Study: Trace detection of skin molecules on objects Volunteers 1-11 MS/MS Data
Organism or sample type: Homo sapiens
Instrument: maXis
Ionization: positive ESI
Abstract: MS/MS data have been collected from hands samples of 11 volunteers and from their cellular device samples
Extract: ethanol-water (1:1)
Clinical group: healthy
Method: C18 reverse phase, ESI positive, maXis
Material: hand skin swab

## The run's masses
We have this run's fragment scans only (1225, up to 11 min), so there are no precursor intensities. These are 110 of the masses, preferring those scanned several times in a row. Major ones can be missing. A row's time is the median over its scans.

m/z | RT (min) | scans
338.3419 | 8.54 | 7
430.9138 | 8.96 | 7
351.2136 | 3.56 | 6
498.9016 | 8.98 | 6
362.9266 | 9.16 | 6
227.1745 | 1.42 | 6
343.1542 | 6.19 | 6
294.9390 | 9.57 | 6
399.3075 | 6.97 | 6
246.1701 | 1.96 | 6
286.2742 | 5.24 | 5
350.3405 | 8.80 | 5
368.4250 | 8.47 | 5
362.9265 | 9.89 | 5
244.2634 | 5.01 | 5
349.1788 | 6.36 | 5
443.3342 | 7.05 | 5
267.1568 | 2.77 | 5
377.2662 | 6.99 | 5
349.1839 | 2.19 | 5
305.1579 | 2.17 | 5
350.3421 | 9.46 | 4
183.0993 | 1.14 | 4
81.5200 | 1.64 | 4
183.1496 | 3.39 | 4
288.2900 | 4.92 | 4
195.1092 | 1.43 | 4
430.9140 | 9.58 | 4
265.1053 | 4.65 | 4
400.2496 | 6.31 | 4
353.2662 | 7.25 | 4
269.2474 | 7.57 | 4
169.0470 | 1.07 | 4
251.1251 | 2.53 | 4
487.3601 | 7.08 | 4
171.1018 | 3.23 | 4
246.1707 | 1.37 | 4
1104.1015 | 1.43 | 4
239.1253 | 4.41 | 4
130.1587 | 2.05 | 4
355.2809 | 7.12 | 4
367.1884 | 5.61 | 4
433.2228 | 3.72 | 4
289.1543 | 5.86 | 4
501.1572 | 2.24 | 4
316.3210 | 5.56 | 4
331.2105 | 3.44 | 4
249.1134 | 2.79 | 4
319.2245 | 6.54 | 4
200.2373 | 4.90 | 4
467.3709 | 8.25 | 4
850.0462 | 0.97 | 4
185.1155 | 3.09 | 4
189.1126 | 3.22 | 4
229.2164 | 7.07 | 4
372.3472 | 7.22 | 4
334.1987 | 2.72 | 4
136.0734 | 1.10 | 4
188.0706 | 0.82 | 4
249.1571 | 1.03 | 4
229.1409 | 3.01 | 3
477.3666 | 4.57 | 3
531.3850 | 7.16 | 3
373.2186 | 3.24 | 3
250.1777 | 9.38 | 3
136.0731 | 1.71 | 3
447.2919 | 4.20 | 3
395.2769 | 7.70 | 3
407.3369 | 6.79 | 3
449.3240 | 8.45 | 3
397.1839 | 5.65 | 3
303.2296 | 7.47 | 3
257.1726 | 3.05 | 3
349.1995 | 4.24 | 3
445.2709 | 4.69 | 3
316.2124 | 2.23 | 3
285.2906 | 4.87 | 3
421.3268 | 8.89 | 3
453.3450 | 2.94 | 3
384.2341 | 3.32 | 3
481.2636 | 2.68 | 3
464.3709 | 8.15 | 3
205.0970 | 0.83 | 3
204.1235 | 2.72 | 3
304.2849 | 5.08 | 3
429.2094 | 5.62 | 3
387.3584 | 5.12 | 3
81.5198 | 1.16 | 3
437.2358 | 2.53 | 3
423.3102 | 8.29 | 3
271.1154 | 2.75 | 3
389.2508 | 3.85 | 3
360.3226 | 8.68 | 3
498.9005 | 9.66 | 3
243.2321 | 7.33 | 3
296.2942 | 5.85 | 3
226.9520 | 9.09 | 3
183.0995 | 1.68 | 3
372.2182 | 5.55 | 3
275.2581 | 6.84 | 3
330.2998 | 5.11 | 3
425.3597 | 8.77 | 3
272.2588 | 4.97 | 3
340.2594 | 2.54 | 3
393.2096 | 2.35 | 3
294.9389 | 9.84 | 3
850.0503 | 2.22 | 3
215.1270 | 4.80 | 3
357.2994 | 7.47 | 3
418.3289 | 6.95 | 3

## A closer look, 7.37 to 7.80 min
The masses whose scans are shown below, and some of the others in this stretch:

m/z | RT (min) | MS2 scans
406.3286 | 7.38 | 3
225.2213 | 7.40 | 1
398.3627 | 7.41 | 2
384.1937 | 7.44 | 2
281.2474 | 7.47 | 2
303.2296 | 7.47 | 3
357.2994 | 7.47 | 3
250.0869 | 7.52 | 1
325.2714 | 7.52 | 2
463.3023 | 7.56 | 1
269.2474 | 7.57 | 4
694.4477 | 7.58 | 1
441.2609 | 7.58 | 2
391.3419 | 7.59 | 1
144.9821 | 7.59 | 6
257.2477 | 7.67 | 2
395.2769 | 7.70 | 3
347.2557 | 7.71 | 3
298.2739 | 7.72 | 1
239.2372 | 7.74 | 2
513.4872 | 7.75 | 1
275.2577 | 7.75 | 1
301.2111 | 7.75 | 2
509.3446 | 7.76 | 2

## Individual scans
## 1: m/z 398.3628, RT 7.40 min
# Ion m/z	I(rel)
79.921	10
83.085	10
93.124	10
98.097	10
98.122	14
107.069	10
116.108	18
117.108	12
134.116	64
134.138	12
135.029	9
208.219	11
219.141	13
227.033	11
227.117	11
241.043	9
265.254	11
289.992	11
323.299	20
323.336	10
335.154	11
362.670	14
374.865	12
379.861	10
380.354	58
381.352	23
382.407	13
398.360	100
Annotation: Small ions: 116.108 C6H14NO+, 98.097 C6H12N+, 83.085 C6H11+. Formula: undetermined. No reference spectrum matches.

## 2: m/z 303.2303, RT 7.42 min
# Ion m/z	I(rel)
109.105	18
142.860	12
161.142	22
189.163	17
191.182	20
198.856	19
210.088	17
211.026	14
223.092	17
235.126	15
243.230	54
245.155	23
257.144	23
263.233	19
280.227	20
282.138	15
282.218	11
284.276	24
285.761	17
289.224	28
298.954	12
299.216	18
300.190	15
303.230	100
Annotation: Ion formula probably C18H32NaO2+. This ion alone may not settle the call. Much of the strong signal is not assigned to this ion.

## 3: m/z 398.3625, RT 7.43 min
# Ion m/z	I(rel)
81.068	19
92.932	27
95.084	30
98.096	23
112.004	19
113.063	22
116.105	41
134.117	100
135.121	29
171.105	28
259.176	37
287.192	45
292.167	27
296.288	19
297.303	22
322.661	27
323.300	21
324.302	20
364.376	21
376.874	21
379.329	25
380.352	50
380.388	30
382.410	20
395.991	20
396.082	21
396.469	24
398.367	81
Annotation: Small ions: 134.117 C6H16NO2+, 112.004 C4H2NO3+, 98.096 C6H12N+. Formula: undetermined. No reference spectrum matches.

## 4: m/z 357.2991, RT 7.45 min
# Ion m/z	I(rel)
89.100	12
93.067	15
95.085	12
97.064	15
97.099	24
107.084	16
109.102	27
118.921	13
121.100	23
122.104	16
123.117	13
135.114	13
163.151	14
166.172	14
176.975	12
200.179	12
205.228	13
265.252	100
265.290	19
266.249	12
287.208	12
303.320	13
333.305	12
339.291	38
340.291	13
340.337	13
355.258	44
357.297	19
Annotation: Small ions: 123.117 C9H15+, 109.102 C8H13+. Formula: undetermined. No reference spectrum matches.

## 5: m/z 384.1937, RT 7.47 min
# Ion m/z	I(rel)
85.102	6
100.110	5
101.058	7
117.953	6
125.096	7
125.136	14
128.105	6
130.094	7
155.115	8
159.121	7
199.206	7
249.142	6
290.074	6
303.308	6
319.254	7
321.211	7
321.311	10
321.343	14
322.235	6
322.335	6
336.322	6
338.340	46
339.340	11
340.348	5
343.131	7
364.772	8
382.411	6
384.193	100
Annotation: Ion formula probably C24H27NNaO2+. This ion alone may not settle the call.

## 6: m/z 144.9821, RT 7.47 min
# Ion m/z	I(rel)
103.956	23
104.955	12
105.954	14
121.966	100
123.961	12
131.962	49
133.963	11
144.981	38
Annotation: Reads as inorganic or metal-containing ion. (p = 0.80)

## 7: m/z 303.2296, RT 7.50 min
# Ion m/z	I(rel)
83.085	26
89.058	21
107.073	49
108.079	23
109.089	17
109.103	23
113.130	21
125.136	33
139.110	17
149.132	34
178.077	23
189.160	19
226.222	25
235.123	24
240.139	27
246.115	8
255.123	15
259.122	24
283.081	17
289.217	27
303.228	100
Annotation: Small ions: 149.132 C11H17+, 83.085 C6H11+. Formula: undetermined. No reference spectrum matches.

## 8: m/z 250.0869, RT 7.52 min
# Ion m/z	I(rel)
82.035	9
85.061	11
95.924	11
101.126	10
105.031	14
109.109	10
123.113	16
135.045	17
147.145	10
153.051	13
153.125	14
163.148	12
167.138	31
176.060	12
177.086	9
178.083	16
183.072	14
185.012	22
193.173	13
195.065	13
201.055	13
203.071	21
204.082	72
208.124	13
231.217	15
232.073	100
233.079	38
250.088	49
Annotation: Ion formula probably C16H12NO2+. May be an in-source fragment.

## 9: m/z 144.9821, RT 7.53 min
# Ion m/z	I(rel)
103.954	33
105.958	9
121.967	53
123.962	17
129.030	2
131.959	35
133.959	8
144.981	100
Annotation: Reads as inorganic or metal-containing ion. (p = 0.80)

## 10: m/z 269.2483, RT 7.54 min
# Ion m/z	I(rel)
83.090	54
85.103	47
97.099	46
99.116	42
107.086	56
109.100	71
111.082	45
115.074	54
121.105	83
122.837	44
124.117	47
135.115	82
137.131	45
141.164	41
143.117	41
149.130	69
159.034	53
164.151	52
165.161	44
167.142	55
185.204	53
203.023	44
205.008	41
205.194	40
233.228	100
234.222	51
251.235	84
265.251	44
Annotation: Ion formula probably C17H33O2+. Much of the strong signal is not assigned to this ion.

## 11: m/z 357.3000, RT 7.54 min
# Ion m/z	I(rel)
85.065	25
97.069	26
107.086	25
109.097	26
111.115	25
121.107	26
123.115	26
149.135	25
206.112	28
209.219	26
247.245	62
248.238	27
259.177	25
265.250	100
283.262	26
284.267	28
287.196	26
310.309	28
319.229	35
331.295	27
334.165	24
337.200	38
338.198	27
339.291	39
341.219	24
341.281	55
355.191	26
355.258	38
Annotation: Small ions: 107.086 C8H11+. Formula: undetermined. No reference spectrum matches.

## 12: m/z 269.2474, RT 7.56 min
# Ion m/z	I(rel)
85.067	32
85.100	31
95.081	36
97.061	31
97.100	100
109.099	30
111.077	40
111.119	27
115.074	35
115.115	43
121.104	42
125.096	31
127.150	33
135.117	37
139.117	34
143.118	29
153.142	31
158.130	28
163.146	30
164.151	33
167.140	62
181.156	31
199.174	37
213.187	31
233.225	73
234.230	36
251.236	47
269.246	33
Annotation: Neutral losses: H2O to 251.236, 2 H2O to 233.225. Small ions: 97.100 C7H13+. Formula: undetermined. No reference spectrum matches.

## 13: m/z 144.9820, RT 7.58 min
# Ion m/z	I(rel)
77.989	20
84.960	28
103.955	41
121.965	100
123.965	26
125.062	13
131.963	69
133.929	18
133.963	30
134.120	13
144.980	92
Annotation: Reads as inorganic or metal-containing ion. (p = 0.80)

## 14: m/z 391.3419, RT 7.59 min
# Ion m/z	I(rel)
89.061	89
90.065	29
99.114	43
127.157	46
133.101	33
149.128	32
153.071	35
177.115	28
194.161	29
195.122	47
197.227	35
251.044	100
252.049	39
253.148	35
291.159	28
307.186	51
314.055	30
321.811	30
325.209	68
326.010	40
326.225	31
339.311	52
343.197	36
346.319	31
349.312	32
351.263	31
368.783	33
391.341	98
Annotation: Neutral losses: CH3NO to 346.319. Small ions: 149.128 C6H17N2O2+, 133.101 C10H13+, 89.061 C4H9O2+. Commonly read as 89.061 (polyethylene glycol unit), though other structures fit. Formula: undetermined. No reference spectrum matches.

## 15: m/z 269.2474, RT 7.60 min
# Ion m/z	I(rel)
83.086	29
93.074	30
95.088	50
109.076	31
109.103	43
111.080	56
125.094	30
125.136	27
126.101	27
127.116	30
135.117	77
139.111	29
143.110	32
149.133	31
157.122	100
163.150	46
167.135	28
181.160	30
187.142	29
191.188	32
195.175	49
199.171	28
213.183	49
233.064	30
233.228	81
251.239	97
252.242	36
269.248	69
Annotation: Neutral losses: C4H8 to 213.183. Small ions: 83.086 C6H11+. Formula: undetermined. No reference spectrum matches.

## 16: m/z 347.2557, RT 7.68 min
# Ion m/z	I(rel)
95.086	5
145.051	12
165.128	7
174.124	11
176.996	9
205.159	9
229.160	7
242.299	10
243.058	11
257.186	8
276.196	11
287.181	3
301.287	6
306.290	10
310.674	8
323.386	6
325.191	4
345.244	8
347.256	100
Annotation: Small ions: 165.128 C11H17O+, 95.086 C7H11+. Formula: undetermined. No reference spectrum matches.

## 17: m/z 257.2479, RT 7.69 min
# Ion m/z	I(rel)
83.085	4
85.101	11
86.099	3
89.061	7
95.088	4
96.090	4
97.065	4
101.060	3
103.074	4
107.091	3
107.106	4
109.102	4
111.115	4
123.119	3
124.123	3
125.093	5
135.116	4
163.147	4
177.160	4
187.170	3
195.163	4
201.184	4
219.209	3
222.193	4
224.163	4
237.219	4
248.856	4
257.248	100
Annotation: Ion formula C16H33O2+; adduct and structure open. A better scan would help confirm this.

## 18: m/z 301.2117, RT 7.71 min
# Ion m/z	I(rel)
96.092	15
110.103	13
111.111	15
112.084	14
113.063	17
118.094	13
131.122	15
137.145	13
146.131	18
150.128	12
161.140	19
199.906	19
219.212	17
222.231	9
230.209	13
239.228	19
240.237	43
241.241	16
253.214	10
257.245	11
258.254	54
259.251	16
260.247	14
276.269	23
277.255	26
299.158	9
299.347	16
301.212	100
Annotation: Small ions: 150.128 C10H16N+. Formula: undetermined. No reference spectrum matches.

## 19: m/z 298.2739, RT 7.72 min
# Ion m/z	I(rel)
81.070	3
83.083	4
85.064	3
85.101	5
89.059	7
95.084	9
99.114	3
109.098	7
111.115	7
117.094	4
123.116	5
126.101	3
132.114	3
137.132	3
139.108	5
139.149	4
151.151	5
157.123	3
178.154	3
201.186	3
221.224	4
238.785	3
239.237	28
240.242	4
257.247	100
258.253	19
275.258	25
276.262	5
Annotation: Small ions: 123.116 C9H15+, 89.059 C4H9O2+. Formula: undetermined. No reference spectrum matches.

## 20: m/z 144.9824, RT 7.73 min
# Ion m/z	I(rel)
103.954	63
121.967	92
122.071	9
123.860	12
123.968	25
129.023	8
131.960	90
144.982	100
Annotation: Reads as inorganic or metal-containing ion. (p = 0.80)

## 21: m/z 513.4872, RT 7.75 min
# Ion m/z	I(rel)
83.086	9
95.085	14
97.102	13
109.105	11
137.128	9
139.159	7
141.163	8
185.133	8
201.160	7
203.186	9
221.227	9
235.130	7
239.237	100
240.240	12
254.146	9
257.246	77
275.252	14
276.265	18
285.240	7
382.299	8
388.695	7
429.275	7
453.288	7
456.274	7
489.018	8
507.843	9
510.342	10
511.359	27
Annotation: Possibly a dimer of the ion at 257.246. Small ions: 141.163 C10H21+, 95.085 C7H11+, 83.086 C6H11+. Formula: undetermined. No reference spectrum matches.

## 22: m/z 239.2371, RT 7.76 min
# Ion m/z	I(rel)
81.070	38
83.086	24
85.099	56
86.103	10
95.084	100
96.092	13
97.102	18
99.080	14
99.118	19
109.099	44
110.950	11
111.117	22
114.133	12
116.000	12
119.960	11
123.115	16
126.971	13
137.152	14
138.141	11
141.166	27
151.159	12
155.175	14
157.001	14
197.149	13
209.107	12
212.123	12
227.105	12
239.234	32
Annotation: Ion formula C16H31O+; adduct and structure open. A better scan would help confirm this. Much of the strong signal is not assigned to this ion.

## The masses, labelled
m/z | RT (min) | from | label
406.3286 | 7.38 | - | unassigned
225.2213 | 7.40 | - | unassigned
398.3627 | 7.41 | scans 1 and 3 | unassigned
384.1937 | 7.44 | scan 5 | tentatively C24H27NNaO2+
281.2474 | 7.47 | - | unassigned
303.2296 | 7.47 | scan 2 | tentatively C18H32NaO2+ (the spectrum may be mixed)
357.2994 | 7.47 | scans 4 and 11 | unassigned
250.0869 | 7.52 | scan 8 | tentatively C16H12NO2+
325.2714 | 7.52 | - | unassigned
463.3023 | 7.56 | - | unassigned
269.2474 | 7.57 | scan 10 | tentatively C17H33O2+ (the spectrum may be mixed)
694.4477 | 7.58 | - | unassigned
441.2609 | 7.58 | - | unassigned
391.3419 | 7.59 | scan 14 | unassigned
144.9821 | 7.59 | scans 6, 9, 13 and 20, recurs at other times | probably an inorganic or metal-containing ion (perhaps background, or a peak's tail)
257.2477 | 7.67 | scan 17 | probably C16H33O2+
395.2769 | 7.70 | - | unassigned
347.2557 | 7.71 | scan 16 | unassigned
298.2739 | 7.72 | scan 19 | unassigned
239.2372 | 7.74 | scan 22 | probably C16H31O+ (the spectrum may be mixed)
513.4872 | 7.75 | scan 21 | unassigned
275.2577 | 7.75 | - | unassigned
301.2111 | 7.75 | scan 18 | unassigned
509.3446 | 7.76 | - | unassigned